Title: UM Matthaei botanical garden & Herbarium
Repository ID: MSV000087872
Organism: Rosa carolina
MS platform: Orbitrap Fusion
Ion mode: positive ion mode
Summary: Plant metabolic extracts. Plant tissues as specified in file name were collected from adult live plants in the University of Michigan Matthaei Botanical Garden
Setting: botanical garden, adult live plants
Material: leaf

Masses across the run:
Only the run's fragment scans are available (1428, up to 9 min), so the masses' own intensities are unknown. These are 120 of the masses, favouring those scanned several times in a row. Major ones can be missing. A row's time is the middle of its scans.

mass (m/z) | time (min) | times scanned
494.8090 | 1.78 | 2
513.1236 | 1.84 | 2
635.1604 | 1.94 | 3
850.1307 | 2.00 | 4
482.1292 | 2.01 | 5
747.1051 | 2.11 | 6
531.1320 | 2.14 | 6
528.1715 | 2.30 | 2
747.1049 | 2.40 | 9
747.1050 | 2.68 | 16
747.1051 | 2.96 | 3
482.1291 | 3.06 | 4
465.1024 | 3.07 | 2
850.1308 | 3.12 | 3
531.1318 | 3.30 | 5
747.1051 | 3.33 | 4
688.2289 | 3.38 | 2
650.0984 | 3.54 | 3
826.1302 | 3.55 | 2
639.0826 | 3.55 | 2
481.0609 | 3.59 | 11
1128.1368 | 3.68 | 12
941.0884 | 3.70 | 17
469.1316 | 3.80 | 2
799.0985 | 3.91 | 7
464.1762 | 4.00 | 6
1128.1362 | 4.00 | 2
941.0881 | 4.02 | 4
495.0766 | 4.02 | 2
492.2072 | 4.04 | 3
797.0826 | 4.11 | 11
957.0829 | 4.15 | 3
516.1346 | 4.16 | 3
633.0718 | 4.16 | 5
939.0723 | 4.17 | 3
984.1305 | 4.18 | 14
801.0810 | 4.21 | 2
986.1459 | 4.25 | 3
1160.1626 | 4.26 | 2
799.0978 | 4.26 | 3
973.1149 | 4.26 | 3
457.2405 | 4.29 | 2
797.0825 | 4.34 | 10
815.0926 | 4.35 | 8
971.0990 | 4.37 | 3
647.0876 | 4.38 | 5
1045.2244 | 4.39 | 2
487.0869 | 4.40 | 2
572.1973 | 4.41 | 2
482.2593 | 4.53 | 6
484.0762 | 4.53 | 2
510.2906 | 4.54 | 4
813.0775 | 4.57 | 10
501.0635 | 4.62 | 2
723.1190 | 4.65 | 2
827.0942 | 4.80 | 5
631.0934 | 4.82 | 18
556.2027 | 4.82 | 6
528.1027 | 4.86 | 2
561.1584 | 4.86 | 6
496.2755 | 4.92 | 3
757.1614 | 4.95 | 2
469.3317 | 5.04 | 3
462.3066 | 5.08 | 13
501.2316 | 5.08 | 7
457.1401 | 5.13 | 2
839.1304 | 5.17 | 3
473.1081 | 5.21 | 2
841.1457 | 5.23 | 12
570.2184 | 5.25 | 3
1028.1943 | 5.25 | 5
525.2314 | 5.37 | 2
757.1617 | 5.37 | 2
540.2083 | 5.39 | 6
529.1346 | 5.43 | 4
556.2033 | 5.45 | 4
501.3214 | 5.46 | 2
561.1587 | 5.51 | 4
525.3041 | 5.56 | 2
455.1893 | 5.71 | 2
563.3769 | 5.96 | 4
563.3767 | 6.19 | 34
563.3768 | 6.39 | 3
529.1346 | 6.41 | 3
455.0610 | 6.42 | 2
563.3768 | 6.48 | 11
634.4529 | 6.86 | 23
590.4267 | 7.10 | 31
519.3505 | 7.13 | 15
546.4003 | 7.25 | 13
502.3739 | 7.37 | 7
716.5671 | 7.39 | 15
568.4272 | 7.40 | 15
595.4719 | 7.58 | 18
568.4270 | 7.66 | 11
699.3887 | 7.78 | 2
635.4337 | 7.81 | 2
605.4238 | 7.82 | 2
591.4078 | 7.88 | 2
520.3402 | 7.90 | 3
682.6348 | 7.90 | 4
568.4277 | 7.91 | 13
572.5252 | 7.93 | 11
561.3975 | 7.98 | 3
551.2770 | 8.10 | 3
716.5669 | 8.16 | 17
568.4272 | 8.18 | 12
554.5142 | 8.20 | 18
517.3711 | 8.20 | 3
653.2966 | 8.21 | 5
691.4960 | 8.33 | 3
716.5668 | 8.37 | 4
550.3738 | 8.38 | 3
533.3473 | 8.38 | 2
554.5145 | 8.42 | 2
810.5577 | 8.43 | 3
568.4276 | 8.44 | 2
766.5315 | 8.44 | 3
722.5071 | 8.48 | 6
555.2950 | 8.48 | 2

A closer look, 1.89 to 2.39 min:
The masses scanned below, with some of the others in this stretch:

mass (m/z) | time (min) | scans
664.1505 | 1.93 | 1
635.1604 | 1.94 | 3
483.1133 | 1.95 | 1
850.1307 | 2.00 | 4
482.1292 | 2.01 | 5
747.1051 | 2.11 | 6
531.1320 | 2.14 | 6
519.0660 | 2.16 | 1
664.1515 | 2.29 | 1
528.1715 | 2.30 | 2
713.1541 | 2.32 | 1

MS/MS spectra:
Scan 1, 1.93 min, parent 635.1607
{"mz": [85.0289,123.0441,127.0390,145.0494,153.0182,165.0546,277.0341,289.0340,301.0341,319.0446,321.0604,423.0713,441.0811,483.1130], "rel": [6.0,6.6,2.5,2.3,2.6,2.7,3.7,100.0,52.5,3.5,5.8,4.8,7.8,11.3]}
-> Ion C29H31O16+, likely [M+H]+ of C29H30O16; structure open. Confidence 0.96.
Peak formulas, by exact mass: 483.1130 = C21H23O13+; 441.0811 = C22H17O10+; 423.0713 = C22H15O9+; 321.0604 = C15H13O8+; 301.0341 = C15H9O7+; 289.0340 = C14H9O7+; 123.0441 = C7H7O2+; 85.0289 = C4H5O2+

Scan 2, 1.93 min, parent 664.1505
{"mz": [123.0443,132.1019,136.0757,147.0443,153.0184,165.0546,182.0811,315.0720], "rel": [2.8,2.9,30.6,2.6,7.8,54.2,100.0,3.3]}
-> Formula candidates: C29H30NO17+, score 0.90. If right, neutral C29H26O17, [M+NH4]+. Assuming C29H30NO17+: fragment formulas: 182.0811 C9H12NO3+, 165.0546 C9H9O3+, 153.0184 C7H5O4+. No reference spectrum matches.

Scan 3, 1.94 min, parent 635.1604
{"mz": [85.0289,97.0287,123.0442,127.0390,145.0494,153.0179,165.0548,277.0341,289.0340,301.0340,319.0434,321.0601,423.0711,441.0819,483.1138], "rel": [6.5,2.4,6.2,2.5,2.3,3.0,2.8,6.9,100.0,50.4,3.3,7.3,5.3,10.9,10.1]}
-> Ion C29H31O16+, likely [M+H]+ of C29H30O16; structure open. Confidence 0.96.
Peak formulas, by exact mass: 483.1138 = C21H23O13+; 441.0819 = C22H17O10+; 423.0711 = C22H15O9+; 321.0601 = C15H13O8+; 301.0340 = C15H9O7+; 289.0340 = C14H9O7+; 277.0341 = C13H9O7+; 123.0442 = C7H7O2+; 85.0289 = C4H5O2+

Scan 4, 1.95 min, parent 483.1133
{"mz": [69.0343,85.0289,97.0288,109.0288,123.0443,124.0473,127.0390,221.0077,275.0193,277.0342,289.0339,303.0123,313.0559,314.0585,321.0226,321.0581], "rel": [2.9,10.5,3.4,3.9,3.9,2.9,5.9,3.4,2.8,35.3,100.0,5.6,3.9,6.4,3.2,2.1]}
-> Ion C21H23O13+, likely [M+H]+ of C21H22O13; structure open. This scan alone may not settle the call. Confidence 0.92.
Peak formulas, by exact mass: 289.0339 = C14H9O7+; 277.0342 = C13H9O7+; 127.0390 = C6H7O3+; 85.0289 = C4H5O2+

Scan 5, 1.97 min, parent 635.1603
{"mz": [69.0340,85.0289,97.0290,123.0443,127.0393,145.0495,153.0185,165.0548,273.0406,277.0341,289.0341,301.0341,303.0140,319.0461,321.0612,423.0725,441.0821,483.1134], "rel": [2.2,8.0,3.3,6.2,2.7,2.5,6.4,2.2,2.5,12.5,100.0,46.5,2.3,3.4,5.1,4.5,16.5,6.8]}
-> Ion C29H31O16+, likely [M+H]+ of C29H30O16; structure open. Confidence 0.96.
Peak formulas, by exact mass: 483.1134 = C21H23O13+; 441.0821 = C22H17O10+; 423.0725 = C22H15O9+; 321.0612 = C15H13O8+; 301.0341 = C15H9O7+; 289.0341 = C14H9O7+; 277.0341 = C13H9O7+; 153.0185 = C7H5O4+; 123.0443 = C7H7O2+; 85.0289 = C4H5O2+

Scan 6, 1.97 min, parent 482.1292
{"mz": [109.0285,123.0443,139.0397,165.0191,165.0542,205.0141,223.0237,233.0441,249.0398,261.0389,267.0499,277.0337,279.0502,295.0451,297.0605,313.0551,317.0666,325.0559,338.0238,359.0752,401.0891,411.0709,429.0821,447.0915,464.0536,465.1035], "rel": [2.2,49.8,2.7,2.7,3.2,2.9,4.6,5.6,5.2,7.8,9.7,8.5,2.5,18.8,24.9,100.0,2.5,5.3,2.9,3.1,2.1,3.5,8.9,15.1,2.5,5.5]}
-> Ion C21H24NO12+, likely [M+NH4]+ of C21H20O12; structure open. Confidence 0.99. Class: Flavonoids.
Peak formulas, by exact mass: 465.1035 = C21H21O12+ (loss of NH3); 447.0915 = C21H19O11+ (loss of H2O + NH3); 429.0821 = C21H17O10+ (loss of 2 H2O + NH3); 325.0559 = C14H13O9+; 313.0551 = C13H13O9+; 297.0605 = C13H13O8+; 295.0451 = C13H11O8+; 277.0337 = C13H9O7+; 267.0499 = C12H11O7+; 261.0389 = C13H9O6+; 249.0398 = C12H9O6+; 233.0441 = C12H9O5+; 223.0237 = C10H7O6+; 123.0443 = C7H7O2+

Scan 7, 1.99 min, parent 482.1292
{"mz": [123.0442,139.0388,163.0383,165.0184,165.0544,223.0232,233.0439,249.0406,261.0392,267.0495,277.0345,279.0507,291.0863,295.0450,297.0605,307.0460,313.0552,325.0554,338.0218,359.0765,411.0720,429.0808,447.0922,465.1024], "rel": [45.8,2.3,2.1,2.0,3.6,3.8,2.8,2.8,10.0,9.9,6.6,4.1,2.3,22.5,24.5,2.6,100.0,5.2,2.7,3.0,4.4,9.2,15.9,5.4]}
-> Ion C21H24NO12+, likely [M+NH4]+ of C21H20O12; structure open. Confidence 0.99.
Peak formulas, by exact mass: 465.1024 = C21H21O12+ (loss of NH3); 447.0922 = C21H19O11+ (loss of H2O + NH3); 429.0808 = C21H17O10+ (loss of 2 H2O + NH3); 411.0720 = C21H15O9+; 325.0554 = C14H13O9+; 313.0552 = C13H13O9+; 297.0605 = C13H13O8+; 295.0450 = C13H11O8+; 279.0507 = C13H11O7+; 277.0345 = C13H9O7+; 267.0495 = C12H11O7+; 261.0392 = C13H9O6+; 123.0442 = C7H7O2+

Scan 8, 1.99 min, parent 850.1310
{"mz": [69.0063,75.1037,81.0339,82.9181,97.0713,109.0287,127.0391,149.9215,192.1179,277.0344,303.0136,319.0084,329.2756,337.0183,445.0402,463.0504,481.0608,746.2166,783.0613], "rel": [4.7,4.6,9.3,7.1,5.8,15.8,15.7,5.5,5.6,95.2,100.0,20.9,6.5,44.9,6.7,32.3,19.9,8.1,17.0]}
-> Best ion formula, uncertain: C35H32NO24+. Confidence 0.73. Class: Tannins.
Peak formulas, by exact mass: 481.0608 = C20H17O14+; 463.0504 = C20H15O13+; 445.0402 = C20H13O12+; 337.0183 = C14H9O10+; 277.0344 = C13H9O7+; 127.0391 = C6H7O3+; 109.0287 = C6H5O2+; 81.0339 = C5H5O+

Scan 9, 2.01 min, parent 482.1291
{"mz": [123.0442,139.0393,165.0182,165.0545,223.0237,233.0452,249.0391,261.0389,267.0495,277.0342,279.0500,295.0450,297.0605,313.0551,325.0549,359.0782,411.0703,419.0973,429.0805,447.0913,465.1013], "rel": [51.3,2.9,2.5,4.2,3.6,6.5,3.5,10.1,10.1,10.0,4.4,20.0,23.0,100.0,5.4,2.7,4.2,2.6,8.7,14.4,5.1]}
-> Ion C21H24NO12+, likely [M+NH4]+ of C21H20O12; structure open. Confidence 0.99.
Peak formulas, by exact mass: 465.1013 = C21H21O12+ (loss of NH3); 447.0913 = C21H19O11+ (loss of H2O + NH3); 429.0805 = C21H17O10+ (loss of 2 H2O + NH3); 411.0703 = C21H15O9+; 325.0549 = C14H13O9+; 313.0551 = C13H13O9+; 297.0605 = C13H13O8+; 295.0450 = C13H11O8+; 279.0500 = C13H11O7+; 277.0342 = C13H9O7+; 267.0495 = C12H11O7+; 261.0389 = C13H9O6+; 233.0452 = C12H9O5+; 165.0545 = C9H9O3+; 123.0442 = C7H7O2+

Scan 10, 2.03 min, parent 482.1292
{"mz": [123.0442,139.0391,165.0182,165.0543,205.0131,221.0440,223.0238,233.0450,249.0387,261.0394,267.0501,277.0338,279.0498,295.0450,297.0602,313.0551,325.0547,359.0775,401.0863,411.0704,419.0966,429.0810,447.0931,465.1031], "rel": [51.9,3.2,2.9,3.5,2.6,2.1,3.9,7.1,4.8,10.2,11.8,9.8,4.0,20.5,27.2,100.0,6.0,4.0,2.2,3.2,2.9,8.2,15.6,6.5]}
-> Ion C21H24NO12+, likely [M+NH4]+ of C21H20O12; structure open. Confidence 0.99.
Peak formulas, by exact mass: 465.1031 = C21H21O12+ (loss of NH3); 447.0931 = C21H19O11+ (loss of H2O + NH3); 429.0810 = C21H17O10+ (loss of 2 H2O + NH3); 359.0775 = C18H15O8+; 325.0547 = C14H13O9+; 313.0551 = C13H13O9+; 297.0602 = C13H13O8+; 295.0450 = C13H11O8+; 277.0338 = C13H9O7+; 267.0501 = C12H11O7+; 261.0394 = C13H9O6+; 249.0387 = C12H9O6+; 233.0450 = C12H9O5+; 123.0442 = C7H7O2+

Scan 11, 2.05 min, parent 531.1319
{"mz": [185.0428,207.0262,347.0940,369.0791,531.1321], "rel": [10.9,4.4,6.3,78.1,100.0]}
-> Ion C20H28NaO15+, likely [M+Na]+ of C20H28O15; structure open. Confidence 0.99.
Peak formulas, by exact mass: 531.1321 = precursor; 369.0791 = C14H18NaO10+; 347.0940 = C12H20NaO10+; 207.0262 = C8H8NaO5+; 185.0428 = C6H10NaO5+

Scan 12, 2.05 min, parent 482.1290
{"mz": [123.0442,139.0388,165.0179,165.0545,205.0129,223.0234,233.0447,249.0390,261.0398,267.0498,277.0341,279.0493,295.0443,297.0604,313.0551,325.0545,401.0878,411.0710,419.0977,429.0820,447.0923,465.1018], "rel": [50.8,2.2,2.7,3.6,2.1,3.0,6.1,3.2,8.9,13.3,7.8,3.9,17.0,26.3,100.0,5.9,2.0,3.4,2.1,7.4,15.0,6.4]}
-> Ion C21H24NO12+, likely [M+NH4]+ of C21H20O12; structure open. Confidence 0.99.
Peak formulas, by exact mass: 465.1018 = C21H21O12+ (loss of NH3); 447.0923 = C21H19O11+ (loss of H2O + NH3); 429.0820 = C21H17O10+ (loss of 2 H2O + NH3); 325.0545 = C14H13O9+; 313.0551 = C13H13O9+; 297.0604 = C13H13O8+; 295.0443 = C13H11O8+; 277.0341 = C13H9O7+; 267.0498 = C12H11O7+; 261.0398 = C13H9O6+; 233.0447 = C12H9O5+; 123.0442 = C7H7O2+

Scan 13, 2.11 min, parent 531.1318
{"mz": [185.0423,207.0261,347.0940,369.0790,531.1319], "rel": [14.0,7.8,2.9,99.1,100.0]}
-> Ion C20H28NaO15+, likely [M+Na]+ of C20H28O15; structure open. Confidence 0.99.
Peak formulas, by exact mass: 531.1319 = precursor; 369.0790 = C14H18NaO10+; 207.0261 = C8H8NaO5+; 185.0423 = C6H10NaO5+

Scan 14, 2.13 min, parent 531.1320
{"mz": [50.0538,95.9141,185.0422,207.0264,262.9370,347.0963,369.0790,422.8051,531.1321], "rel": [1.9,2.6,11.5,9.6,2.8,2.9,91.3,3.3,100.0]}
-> Ion C20H28NaO15+, likely [M+Na]+ of C20H28O15; structure open. Confidence 0.99.
Peak formulas, by exact mass: 531.1321 = precursor; 369.0790 = C14H18NaO10+; 207.0264 = C8H8NaO5+; 185.0422 = C6H10NaO5+

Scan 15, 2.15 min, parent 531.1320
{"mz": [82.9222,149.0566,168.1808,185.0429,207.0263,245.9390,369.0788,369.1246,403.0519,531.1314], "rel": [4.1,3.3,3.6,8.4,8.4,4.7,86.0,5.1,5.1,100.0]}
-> Ion C20H28NaO15+, likely [M+Na]+ of C20H28O15; structure open. Confidence 0.97.
Peak formulas, by exact mass: 531.1314 = precursor; 403.0519 = C15H15O13+; 369.0788 = C14H18NaO10+; 207.0263 = C8H8NaO5+; 185.0429 = C6H10NaO5+

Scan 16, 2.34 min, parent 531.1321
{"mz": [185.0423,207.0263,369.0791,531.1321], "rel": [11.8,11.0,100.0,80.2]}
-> Ion C20H28NaO15+, likely [M+Na]+ of C20H28O15; structure open. Confidence 0.99.
Peak formulas, by exact mass: 531.1321 = precursor; 369.0791 = C14H18NaO10+; 207.0263 = C8H8NaO5+; 185.0423 = C6H10NaO5+

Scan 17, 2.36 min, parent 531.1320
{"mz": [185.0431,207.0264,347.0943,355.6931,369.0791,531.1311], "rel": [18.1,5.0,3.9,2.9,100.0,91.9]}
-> Ion C20H28NaO15+, likely [M+Na]+ of C20H28O15; structure open. Confidence 0.99.
Peak formulas, by exact mass: 531.1311 = precursor; 369.0791 = C14H18NaO10+; 207.0264 = C8H8NaO5+; 185.0431 = C6H10NaO5+

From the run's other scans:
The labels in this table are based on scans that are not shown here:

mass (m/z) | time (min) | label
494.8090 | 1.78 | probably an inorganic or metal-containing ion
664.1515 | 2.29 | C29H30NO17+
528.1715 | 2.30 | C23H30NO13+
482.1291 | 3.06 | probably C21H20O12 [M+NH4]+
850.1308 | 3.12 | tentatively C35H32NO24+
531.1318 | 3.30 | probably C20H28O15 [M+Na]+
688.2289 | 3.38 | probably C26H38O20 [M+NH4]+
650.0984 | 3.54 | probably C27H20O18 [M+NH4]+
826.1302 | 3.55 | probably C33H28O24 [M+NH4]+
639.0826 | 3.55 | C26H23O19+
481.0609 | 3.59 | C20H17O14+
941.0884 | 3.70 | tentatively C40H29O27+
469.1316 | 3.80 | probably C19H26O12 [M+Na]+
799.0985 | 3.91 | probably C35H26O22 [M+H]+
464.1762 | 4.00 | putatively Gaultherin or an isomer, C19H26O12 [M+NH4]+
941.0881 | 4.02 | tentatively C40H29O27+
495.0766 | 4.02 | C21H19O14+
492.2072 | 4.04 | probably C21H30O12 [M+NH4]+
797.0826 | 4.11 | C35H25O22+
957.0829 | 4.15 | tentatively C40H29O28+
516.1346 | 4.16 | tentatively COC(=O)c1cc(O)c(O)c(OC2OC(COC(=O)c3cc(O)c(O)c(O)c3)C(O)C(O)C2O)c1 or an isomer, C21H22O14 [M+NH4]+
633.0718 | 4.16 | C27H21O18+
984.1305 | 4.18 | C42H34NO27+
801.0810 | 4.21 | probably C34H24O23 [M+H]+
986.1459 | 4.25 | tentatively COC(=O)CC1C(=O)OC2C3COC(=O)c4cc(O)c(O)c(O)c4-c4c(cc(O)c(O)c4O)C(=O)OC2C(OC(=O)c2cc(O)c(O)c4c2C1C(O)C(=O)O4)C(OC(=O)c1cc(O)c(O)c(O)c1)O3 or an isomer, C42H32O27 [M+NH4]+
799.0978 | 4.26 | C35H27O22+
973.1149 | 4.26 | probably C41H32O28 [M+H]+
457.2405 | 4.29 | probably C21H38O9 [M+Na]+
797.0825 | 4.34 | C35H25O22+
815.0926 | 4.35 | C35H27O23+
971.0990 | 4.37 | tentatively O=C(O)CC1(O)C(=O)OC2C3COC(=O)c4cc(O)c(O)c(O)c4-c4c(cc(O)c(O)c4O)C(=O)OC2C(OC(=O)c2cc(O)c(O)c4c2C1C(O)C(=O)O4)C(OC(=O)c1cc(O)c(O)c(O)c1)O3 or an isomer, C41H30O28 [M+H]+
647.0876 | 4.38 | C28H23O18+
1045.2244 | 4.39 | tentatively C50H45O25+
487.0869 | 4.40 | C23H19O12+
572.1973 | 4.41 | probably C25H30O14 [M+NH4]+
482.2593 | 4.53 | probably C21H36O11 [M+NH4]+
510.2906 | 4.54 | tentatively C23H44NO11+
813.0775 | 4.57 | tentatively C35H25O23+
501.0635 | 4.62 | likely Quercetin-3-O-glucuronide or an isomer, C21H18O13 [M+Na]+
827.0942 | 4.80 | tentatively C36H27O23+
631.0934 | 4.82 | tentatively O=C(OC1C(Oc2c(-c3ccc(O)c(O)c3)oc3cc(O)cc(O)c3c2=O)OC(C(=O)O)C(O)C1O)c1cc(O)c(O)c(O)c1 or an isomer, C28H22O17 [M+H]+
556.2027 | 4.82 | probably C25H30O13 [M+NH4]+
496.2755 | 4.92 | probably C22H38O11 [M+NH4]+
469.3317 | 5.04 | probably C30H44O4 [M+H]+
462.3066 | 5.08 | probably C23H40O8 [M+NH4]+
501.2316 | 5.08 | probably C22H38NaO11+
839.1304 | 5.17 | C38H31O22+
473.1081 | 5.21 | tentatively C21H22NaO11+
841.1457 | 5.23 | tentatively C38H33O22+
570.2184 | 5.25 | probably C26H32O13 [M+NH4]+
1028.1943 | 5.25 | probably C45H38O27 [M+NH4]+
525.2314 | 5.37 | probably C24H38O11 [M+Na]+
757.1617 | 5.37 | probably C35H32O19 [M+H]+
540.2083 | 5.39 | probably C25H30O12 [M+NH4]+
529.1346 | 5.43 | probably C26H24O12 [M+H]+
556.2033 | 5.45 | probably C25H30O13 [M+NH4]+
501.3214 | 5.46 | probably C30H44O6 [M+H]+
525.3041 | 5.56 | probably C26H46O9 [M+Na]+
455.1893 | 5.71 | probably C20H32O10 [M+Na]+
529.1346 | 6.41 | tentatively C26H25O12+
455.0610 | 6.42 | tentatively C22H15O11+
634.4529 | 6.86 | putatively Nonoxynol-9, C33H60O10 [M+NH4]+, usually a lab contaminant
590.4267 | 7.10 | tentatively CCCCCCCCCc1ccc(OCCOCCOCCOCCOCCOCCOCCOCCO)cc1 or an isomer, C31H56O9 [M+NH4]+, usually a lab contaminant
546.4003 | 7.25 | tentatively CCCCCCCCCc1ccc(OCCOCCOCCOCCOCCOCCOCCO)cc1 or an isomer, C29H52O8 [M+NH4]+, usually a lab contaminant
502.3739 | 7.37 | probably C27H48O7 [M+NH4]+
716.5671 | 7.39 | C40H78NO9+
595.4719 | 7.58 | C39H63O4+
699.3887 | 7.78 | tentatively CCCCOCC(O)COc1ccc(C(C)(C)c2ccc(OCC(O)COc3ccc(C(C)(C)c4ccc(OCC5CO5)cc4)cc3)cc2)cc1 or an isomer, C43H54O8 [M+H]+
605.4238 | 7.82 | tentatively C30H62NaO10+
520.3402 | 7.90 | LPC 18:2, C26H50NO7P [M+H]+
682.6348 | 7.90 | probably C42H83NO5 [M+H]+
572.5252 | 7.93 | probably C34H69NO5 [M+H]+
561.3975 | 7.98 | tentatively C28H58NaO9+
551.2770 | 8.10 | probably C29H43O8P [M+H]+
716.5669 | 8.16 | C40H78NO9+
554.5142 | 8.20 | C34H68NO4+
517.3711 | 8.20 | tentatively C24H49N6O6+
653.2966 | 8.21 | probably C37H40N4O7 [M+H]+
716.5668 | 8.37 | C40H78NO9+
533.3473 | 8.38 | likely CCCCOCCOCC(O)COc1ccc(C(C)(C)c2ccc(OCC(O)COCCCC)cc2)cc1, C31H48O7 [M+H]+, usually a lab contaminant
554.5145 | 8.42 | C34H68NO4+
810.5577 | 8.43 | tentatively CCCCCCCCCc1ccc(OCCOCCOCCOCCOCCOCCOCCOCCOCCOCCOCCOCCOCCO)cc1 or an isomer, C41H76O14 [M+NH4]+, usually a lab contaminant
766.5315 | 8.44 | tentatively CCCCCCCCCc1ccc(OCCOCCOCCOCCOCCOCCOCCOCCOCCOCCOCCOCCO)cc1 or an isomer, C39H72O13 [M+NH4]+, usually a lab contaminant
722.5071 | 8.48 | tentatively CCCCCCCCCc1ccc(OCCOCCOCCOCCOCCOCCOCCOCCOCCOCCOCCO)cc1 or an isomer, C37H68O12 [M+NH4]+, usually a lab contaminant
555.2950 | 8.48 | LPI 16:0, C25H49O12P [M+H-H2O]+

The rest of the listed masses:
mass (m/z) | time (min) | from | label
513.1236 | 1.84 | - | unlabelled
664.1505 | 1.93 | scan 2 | unlabelled
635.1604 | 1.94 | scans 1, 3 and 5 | probably C29H30O16 [M+H]+
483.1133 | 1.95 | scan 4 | probably C21H22O13 [M+H]+
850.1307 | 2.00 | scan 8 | tentatively C35H32NO24+
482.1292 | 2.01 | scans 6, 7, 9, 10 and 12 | probably C21H20O12 [M+NH4]+
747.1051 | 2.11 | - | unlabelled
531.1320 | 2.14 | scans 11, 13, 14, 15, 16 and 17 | probably C20H28O15 [M+Na]+
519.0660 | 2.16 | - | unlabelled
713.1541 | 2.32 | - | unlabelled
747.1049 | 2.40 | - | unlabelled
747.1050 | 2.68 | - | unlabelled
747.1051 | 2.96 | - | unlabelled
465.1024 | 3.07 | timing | probably [M+H]+ of the molecule that gives 482.1291 (C21H20O12)
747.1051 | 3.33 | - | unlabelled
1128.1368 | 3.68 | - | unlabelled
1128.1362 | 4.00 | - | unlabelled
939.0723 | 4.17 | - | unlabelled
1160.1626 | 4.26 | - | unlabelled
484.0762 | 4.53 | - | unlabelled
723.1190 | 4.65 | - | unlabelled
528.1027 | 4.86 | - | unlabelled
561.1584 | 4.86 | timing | probably [M+Na]+ of the molecule that gives 556.2027 (C25H30O13)
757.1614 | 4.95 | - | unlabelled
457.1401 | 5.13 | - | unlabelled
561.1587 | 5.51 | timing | probably [M+Na]+ of the molecule that gives 556.2033 (C25H30O13)
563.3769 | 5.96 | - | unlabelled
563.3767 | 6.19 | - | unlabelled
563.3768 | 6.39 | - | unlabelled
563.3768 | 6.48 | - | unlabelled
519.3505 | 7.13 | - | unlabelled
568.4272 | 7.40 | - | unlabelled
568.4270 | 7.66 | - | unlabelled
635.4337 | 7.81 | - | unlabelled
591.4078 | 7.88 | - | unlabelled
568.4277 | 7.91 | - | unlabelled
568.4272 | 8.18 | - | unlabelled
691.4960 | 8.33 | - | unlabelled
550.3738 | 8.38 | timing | probably [M+NH4]+ of the molecule that gives 533.3473 (C31H48O7), usually a lab contaminant
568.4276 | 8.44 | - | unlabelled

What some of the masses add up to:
- At 3.06 min, 2 masses probably come from one molecule, C21H20O12: 482.1291 [M+NH4]+ and 465.1024 [M+H]+.
- At 4.82 min, 2 masses probably come from one molecule, C25H30O13: 556.2027 [M+NH4]+ and 561.1584 [M+Na]+.
- At 5.45 min, 2 masses probably come from one molecule, C25H30O13: 556.2033 [M+NH4]+ and 561.1587 [M+Na]+.
- At 8.38 min, 2 masses probably come from one molecule, likely CCCCOCCOCC(O)COc1ccc(C(C)(C)c2ccc(OCC(O)COCCCC)cc2)cc1 (C31H48O7), usually a lab contaminant: 533.3473 [M+H]+ and 550.3738 [M+NH4]+.